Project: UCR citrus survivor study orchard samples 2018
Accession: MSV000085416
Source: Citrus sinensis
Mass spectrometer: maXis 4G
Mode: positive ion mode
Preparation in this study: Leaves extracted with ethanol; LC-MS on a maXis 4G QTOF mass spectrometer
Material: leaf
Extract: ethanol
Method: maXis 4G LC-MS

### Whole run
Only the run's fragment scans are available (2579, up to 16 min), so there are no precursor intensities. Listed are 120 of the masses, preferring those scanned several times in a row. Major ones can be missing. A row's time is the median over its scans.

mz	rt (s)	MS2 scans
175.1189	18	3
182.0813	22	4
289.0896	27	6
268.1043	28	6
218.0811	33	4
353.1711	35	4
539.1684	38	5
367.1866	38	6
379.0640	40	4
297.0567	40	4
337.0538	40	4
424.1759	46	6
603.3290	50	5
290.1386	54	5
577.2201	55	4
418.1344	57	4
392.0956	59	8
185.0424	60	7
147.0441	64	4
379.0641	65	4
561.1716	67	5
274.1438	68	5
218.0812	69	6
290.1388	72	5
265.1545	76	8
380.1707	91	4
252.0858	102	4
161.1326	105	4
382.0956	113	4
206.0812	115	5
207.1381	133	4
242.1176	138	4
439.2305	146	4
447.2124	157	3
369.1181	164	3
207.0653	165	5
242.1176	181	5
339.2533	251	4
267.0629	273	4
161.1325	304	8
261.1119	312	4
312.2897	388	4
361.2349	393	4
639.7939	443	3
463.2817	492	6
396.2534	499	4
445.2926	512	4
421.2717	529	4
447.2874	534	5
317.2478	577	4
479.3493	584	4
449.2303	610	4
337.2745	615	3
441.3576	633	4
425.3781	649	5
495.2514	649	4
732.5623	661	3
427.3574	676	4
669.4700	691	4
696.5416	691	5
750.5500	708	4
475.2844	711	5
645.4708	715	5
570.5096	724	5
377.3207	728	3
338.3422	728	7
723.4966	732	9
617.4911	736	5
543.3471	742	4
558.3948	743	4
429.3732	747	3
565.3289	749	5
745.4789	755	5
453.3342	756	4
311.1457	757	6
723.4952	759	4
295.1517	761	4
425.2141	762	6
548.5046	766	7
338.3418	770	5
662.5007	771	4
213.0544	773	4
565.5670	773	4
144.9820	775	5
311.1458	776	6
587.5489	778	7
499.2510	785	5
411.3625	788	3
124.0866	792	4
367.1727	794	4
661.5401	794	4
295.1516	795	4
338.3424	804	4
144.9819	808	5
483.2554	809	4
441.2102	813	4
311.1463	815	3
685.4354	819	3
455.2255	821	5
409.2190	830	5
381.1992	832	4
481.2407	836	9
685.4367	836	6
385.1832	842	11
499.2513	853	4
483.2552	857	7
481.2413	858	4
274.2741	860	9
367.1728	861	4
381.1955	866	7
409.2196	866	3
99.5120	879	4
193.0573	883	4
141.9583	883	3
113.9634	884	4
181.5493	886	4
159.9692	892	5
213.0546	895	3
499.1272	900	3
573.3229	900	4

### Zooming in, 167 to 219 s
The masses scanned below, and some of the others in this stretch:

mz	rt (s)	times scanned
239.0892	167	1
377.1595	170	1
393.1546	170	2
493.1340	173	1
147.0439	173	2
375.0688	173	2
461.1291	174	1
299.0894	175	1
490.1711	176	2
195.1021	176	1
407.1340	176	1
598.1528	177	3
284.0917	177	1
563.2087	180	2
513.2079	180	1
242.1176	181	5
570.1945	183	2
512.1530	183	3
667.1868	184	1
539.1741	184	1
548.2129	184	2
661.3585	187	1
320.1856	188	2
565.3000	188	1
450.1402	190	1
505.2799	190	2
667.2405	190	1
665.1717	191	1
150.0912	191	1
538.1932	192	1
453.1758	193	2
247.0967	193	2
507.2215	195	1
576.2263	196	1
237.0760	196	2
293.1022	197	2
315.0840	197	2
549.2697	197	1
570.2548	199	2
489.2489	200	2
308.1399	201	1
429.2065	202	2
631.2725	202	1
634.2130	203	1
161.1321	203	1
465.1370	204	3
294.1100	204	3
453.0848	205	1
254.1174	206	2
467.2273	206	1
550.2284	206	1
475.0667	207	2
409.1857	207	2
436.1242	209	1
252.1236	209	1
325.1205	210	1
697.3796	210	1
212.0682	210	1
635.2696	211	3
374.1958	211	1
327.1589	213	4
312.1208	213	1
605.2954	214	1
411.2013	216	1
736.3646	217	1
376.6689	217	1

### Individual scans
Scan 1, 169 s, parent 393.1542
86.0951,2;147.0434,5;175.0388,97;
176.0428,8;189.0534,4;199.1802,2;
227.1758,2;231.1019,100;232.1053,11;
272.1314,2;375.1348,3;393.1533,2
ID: C20H25O8+; most likely C20H24O8 as [M+H]+. No structure assigned. Confidence 0.92. Likely class: Coumarins and derivatives.
Chance of each structure for C20H24O8 [M+H]+:
CC(C)=CCc1cc2ccc(=O)oc2cc1OC1OC(CO)C(O)C(O)C1O, p=0.15
CC(C)=CCc1c(OC2(O)C(CO)OCC(O)C2O)ccc2ccc(=O)oc12, p=0.07
CC(C)=CCc1ccc2oc(=O)c(OC3OC(CO)C(O)C(O)C3O)cc2c1, p=0.05
CC(C)=CCc1c(OC2OC(CO)C(O)C(O)C2O)ccc2ccc(=O)oc12, p=0.04
something else, p=0.69
Assigned peaks:
393.1533 C20H25O8+ (precursor)
231.1019 C14H15O3+
175.0388 C10H7O3+
147.0434 C9H7O2+

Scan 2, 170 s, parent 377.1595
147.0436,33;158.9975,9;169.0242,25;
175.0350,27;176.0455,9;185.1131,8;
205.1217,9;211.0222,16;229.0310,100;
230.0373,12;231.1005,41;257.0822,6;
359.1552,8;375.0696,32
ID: C20H25O7+; most likely C20H24O7 as [M+H]+. No structure assigned. Some main peaks are unassigned, so the spectrum may be mixed.

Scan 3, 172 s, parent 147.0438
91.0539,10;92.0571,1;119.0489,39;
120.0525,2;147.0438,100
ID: Ion formula C9H7O2+; adduct and structure open. Confidence 1.00.
Assigned peaks:
147.0438 C9H7O2+ (precursor)
119.0489 C8H7O+ (loss of CO)
91.0539 C7H7+ (loss of C2O2)

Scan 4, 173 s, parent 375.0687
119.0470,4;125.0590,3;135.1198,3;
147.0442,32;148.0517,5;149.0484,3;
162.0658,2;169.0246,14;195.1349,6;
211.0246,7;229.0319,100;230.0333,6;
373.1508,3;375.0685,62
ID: C16H16NaO9+; most likely C16H16O9 as [M+Na]+. No structure assigned. Confidence 0.96.
Chance of each structure for C16H16O9 [M+Na]+:
COC(=O)C(CC(=O)O)C(OC(=O)C=Cc1ccc(O)cc1)C(=O)O (in silico), p=0.10
COC(=O)CC(C(=O)O)C(OC(=O)C=Cc1ccc(O)cc1)C(=O)O, p=0.09
something else, p=0.81
Assigned peaks:
375.0685 C16H16NaO9+ (precursor)
229.0319 C7H10NaO7+
211.0246 C9H7O6+
147.0442 C9H7O2+
119.0470 C6H8NaO+

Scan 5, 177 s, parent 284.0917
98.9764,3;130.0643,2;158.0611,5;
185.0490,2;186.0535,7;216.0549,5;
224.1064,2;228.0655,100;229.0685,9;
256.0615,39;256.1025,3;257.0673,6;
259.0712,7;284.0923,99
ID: Ion formula C16H14NO4+; adduct and structure open. Confidence 0.98.
Assigned peaks:
284.0923 C16H14NO4+ (precursor)
256.0615 C14H10NO4+ (loss of C2H4)
228.0655 C13H10NO3+ (loss of C3H4O)

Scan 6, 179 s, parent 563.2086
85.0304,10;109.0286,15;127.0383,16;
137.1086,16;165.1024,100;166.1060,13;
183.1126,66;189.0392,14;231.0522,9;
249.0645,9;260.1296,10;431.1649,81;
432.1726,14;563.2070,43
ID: Neutral losses: C5H8O4 to 431.1649. Low-mass fragments fit 165.1024 C9H13N2O+, 109.0286 C6H5O2+. Tentative formulas, best first: C27H30F3N4O6+, score 0.19.

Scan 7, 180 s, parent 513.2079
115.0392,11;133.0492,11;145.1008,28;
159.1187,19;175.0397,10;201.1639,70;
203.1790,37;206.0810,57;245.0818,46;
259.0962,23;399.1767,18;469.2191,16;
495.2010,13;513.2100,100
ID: C26H34NaO9+; most likely C26H34O9 as [M+Na]+. No structure assigned. Confidence 0.87.
Assigned peaks:
513.2100 C26H34NaO9+ (precursor)
495.2010 C26H32NaO8+ (loss of H2O)
469.2191 C25H34NaO7+ (loss of CO2)
399.1767 C21H28NaO6+
259.0962 C15H15O4+
245.0818 C14H13O4+
203.1790 C15H23+
201.1639 C15H21+
175.0397 C10H7O3+
145.1008 C11H13+
133.0492 C5H9O4+
115.0392 C5H7O3+

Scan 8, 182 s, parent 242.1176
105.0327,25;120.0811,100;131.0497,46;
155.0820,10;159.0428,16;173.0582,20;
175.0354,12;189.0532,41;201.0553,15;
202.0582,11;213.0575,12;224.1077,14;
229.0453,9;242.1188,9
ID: C15H16NO2+; most likely C15H15NO2 as [M+H]+. No structure assigned. Confidence 0.93. Likely class: Benzene and substituted derivatives.
Assigned peaks:
242.1188 C15H16NO2+ (precursor)
224.1077 C15H14NO+ (loss of H2O)
131.0497 C9H7O+
120.0811 C8H10N+
105.0327 C7H5O+

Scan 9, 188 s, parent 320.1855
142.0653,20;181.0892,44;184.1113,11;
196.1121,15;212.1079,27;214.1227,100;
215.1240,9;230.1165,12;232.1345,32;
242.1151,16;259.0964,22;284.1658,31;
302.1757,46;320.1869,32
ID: C18H26NO4+; most likely C18H25NO4 as [M+H]+. No structure assigned. Confidence 0.97. Likely class: Indoles and derivatives.
Assigned peaks:
320.1869 C18H26NO4+ (precursor)
302.1757 C18H24NO3+ (loss of H2O)
284.1658 C18H22NO2+ (loss of 2 H2O)
230.1165 C14H16NO2+ (loss of C4H10O2)
214.1227 C14H16NO+
184.1113 C13H14N+
142.0653 C10H8N+

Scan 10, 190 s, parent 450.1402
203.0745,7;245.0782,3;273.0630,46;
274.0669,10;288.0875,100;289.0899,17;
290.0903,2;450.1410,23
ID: C21H24NO10+; most likely C21H23NO10 as [M+H]+. No structure assigned. Confidence 0.93.
Assigned peaks:
450.1410 C21H24NO10+ (precursor)
288.0875 C15H14NO5+
273.0630 C14H11NO5+•

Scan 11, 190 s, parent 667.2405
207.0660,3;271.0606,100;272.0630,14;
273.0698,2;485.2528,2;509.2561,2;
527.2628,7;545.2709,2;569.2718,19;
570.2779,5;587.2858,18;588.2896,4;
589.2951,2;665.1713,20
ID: C30H44NaO13S+; most likely C30H44O13S as [M+Na]+. No structure assigned. Another ion of the same compound would help confirm this. Confidence 0.73.
Assigned peaks:
569.2718 C30H42NaO9+ (loss of H2O4S)

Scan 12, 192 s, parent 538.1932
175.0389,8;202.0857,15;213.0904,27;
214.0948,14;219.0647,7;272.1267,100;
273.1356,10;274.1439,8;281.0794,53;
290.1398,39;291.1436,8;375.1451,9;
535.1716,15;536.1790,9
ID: Tentative composition C25H32NO12+. A better scan would help confirm this. Confidence 0.79.
Assigned peaks:
375.1451 C20H23O7+
290.1398 C16H20NO4+
281.0794 C17H13O4+
274.1439 C16H20NO3+
272.1267 C16H18NO3+
219.0647 C12H11O4+
213.0904 C14H13O2+
202.0857 C12H12NO2+
175.0389 C10H7O3+

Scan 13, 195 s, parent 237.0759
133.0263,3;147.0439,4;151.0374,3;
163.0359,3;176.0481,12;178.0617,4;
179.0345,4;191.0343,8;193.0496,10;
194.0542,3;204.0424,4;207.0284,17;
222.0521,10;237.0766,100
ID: C12H13O5+; most likely C12H12O5 as [M+H]+. No structure assigned. Confidence 0.99.
Assigned peaks:
237.0766 C12H13O5+ (precursor)
222.0521 C11H10O5+•
207.0284 C10H7O5+ (loss of C2H6)
204.0424 C11H8O4+•
193.0496 C10H9O4+ (loss of C2H4O)
191.0343 C10H7O4+ (loss of C2H6O)
179.0345 C9H7O4+ (loss of C3H6O)
178.0617 C10H10O3+•
147.0439 C9H7O2+ (loss of C3H6O3)

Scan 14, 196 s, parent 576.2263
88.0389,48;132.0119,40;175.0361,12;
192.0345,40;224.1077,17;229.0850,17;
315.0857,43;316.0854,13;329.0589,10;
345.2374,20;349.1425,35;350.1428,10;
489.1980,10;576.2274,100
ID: Low-mass fragments fit 88.0389 C3H6NO2+.

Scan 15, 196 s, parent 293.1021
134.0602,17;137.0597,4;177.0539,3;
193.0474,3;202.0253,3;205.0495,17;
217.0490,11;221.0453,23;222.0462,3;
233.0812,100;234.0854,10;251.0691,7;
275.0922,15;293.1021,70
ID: C15H17O6+; most likely C15H16O6 as [M+H]+. No structure assigned. Confidence 0.99. Likely class: Coumarins and derivatives.
Chance of each structure for C15H16O6 [M+H]+:
Grandmarin, COc1cc2c(c3oc(=O)ccc13)C(O)C(O)C(C)(C)O2, p=0.32
something else, p=0.68
Assigned peaks:
293.1021 C15H17O6+ (precursor)
275.0922 C15H15O5+ (loss of H2O)
233.0812 C13H13O4+ (loss of C2H4O2)
221.0453 C11H9O5+ (loss of C4H8O)
217.0490 C12H9O4+ (loss of C3H8O2)
205.0495 C11H9O4+ (loss of C4H8O2)

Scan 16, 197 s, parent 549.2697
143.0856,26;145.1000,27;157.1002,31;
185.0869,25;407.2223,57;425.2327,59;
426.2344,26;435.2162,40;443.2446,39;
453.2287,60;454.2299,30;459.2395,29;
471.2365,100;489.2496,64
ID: Ion formula C29H41O10+; adduct and structure open. Confidence 0.92.
Assigned peaks:
489.2496 C27H37O8+ (loss of C2H4O2)
471.2365 C27H35O7+ (loss of C2H6O3)
459.2395 C26H35O7+ (loss of C3H6O3)
453.2287 C27H33O6+
443.2446 C26H35O6+
435.2162 C27H31O5+
425.2327 C26H33O5+
407.2223 C26H31O4+
157.1002 C12H13+
143.0856 C11H11+

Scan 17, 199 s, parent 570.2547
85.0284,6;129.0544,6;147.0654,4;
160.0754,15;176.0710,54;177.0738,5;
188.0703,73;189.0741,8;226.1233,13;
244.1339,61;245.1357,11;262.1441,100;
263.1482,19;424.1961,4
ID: C27H40NO12+; most likely C27H39NO12 as [M+H]+. No structure assigned. Confidence 0.96.
Assigned peaks:
262.1441 C15H20NO3+
244.1339 C15H18NO2+
226.1233 C15H16NO+
188.0703 C11H10NO2+
176.0710 C10H10NO2+
160.0754 C10H10NO+
147.0654 C6H11O4+
129.0544 C6H9O3+
85.0284 C4H5O2+

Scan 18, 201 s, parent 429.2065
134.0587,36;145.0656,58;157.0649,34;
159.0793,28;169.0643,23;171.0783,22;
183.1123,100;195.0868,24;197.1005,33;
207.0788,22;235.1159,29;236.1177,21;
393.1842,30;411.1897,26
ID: Tentative composition C28H29O4+. Another ion of the same compound would help confirm this. Some main peaks are unassigned, so the spectrum may be mixed.

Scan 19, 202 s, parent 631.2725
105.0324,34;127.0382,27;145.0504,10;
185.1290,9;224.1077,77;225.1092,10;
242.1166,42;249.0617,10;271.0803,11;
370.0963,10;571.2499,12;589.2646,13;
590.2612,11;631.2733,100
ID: Tentative composition C31H44NaO12+. Another ion of the same compound would help confirm this.

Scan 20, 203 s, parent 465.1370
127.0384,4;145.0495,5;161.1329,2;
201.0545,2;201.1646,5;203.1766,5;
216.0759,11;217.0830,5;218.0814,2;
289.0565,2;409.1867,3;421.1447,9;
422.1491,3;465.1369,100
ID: Tentative composition C20H26NaO11+. Confidence 0.88.
Assigned peaks:
465.1369 C20H26NaO11+ (precursor)
421.1447 C19H26NaO9+ (loss of CO2)
289.0565 C11H13O9+
217.0830 C11H14NaO3+
216.0759 C11H13NaO3+•
201.1646 C15H21+
201.0545 C12H9O3+
161.1329 C12H17+
145.0495 C6H9O4+
127.0384 C6H7O3+

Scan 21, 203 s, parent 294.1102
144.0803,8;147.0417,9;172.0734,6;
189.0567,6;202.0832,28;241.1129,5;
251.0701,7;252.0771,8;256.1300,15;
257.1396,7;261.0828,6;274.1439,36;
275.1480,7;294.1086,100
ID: Tentative composition C16H17NNaO3+.

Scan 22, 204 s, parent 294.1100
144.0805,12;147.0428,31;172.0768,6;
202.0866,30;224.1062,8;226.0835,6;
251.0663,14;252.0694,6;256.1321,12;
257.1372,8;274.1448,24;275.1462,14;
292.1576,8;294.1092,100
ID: Tentative composition C16H17NNaO3+.

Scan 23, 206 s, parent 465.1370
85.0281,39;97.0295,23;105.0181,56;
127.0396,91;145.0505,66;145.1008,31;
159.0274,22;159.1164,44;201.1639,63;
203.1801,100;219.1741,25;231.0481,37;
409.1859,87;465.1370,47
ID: Tentative composition C20H26NaO11+. A better scan would help confirm this. Confidence 0.89.
Assigned peaks:
465.1370 C20H26NaO11+ (precursor)
231.0481 C7H12NaO7+
219.1741 C15H23O+
203.1801 C15H23+
201.1639 C15H21+
159.1164 C12H15+
145.1008 C11H13+
145.0505 C6H9O4+
127.0396 C6H7O3+
105.0181 C3H5O4+
85.0281 C4H5O2+

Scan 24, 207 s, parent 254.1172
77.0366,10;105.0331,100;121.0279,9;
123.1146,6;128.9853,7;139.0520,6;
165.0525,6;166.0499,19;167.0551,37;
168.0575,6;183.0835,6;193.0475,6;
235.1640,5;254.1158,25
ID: Tentative composition C16H16NO2+. Confidence 0.82.
Assigned peaks:
254.1158 C16H16NO2+ (precursor)
121.0279 C7H5O2+
105.0331 C7H5O+

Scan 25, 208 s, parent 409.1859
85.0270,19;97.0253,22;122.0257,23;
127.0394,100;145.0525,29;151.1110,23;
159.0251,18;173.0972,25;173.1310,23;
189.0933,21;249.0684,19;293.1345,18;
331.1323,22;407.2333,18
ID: Low-mass fragments fit 127.0394 C6H7O3+.

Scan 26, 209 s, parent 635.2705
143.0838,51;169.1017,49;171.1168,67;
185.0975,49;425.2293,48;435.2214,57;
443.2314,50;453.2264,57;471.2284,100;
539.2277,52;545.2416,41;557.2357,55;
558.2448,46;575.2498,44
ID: Tentative composition C32H43O13+. Confidence 0.58.
Assigned peaks:
575.2498 C30H39O11+ (loss of C2H4O2)
558.2448 C30H38O10+•
557.2357 C30H37O10+ (loss of C2H6O3)
539.2277 C30H35O9+
453.2264 C27H33O6+
435.2214 C20H35O10+
171.1168 C13H15+
169.1017 C13H13+

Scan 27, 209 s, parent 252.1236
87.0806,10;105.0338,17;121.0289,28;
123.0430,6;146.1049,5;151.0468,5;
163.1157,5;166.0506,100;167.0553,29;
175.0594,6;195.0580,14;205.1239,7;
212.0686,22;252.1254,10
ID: Tentative composition C13H18NO4+. Confidence 0.70.
Assigned peaks:
252.1254 C13H18NO4+ (precursor)
166.0506 C8H8NO3+ (loss of C5H10O)
121.0289 C7H5O2+
105.0338 C7H5O+
87.0806 C5H11O+

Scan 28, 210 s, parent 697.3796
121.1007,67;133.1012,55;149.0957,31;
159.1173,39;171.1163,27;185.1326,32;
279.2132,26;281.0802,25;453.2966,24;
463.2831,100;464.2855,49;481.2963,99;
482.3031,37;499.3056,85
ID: C36H57O13+; most likely C36H56O13 as [M+H]+. No structure assigned.

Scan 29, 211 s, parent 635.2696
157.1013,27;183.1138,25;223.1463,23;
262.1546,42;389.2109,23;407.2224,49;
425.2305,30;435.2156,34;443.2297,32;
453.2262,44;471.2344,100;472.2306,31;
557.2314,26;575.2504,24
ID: Tentative composition C32H43O13+. A better scan would help confirm this.

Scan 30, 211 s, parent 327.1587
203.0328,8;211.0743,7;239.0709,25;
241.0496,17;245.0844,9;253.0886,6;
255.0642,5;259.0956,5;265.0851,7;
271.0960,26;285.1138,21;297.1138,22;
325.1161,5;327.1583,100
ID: Ion formula C20H23O4+; adduct and structure open. A better scan would help confirm this.

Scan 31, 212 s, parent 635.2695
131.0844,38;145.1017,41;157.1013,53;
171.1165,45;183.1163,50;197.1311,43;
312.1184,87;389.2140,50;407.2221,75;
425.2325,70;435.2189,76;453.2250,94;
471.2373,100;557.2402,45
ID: Tentative composition C32H43O13+. Confidence 0.84.
Assigned peaks:
557.2402 C30H37O10+ (loss of C2H6O3)
471.2373 C27H35O7+
453.2250 C27H33O6+
425.2325 C26H33O5+
407.2221 C26H31O4+
183.1163 C14H15+
171.1165 C13H15+
157.1013 C12H13+
145.1017 C11H13+

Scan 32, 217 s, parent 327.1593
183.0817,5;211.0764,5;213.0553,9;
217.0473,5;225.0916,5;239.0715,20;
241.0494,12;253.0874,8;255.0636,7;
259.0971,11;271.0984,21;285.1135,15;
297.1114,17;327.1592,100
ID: C20H23O4+; most likely C20H22O4 as [M+H]+. No structure assigned. Confidence 0.97.
Chance of each structure for C20H22O4 [M+H]+:
Dentatin, C=CC(C)(C)c1c2c(c(OC)c3ccc(=O)oc13)C=CC(C)(C)O2, p=0.29
C=CC(C)(C)c1c(OC)c2c(c3ccc(=O)oc13)OC(C)(C)C=C2, p=0.17
something else, p=0.54
Assigned peaks:
327.1592 C20H23O4+ (precursor)
297.1114 C18H17O4+ (loss of C2H6)
285.1135 C17H17O4+ (loss of C3H6)
259.0971 C15H15O4+ (loss of C5H8)
241.0494 C14H9O4+ (loss of C6H14)
239.0715 C15H11O3+ (loss of C5H12O)
225.0916 C15H13O2+
213.0553 C13H9O3+
211.0764 C14H11O2+

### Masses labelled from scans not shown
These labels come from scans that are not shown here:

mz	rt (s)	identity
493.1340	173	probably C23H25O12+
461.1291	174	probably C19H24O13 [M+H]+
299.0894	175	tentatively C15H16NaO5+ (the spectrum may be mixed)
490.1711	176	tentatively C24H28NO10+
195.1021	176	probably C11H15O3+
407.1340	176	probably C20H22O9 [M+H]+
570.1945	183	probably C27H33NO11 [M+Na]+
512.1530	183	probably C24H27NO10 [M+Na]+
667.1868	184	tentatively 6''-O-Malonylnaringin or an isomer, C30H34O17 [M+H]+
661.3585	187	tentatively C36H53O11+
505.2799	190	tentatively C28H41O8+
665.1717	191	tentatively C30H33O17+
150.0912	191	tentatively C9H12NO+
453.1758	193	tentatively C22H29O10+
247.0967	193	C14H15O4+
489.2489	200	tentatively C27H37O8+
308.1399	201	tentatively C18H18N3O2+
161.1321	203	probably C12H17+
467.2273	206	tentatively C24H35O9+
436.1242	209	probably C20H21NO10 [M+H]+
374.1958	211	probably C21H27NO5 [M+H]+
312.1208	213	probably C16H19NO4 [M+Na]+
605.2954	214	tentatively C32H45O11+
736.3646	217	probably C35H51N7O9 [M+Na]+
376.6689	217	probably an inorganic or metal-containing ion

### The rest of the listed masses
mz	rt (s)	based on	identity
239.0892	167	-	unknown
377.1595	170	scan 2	probably C20H24O7 [M+H]+ (the spectrum may be mixed)
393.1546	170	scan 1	probably C20H24O8 [M+H]+
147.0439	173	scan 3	C9H7O2+
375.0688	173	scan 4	probably C16H16O9 [M+Na]+
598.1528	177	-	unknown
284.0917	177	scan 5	C16H14NO4+
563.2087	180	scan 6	unknown
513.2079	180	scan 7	probably C26H34O9 [M+Na]+
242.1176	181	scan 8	probably C15H15NO2 [M+H]+
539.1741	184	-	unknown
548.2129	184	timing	probably [M+H]+ of the molecule that gives 570.1945 (C27H33NO11)
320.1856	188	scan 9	probably C18H25NO4 [M+H]+
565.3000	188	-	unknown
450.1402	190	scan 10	probably C21H23NO10 [M+H]+
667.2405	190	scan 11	probably C30H44O13S [M+Na]+
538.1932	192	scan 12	tentatively C25H32NO12+
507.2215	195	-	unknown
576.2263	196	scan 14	unknown
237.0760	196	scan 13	probably C12H12O5 [M+H]+
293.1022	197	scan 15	probably C15H16O6 [M+H]+
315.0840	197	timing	probably [M+Na]+ of the molecule that gives 293.1022 (C15H16O6)
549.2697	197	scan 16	C29H41O10+
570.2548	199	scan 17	probably C27H39NO12 [M+H]+
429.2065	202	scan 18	tentatively C28H29O4+ (the spectrum may be mixed)
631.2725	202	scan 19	tentatively C31H44NaO12+
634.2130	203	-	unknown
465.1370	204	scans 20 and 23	tentatively C20H26NaO11+
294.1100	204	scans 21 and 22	tentatively C16H17NNaO3+
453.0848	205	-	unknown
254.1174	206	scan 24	tentatively C16H16NO2+
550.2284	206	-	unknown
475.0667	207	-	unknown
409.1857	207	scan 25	unknown
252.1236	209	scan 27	tentatively C13H18NO4+
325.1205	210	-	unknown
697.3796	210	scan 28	probably C36H56O13 [M+H]+
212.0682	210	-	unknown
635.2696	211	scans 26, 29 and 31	tentatively C32H43O13+
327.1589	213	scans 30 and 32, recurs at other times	probably C20H22O4 [M+H]+ (perhaps background, or a peak's tail)
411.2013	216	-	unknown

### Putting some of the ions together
- At 183 s, 2 masses probably come from one molecule, C27H33NO11: 570.1945 [M+Na]+ and 548.2129 [M+H]+.
- At 197 s, 2 masses probably come from one molecule, C15H16O6: 293.1022 [M+H]+ and 315.0840 [M+Na]+.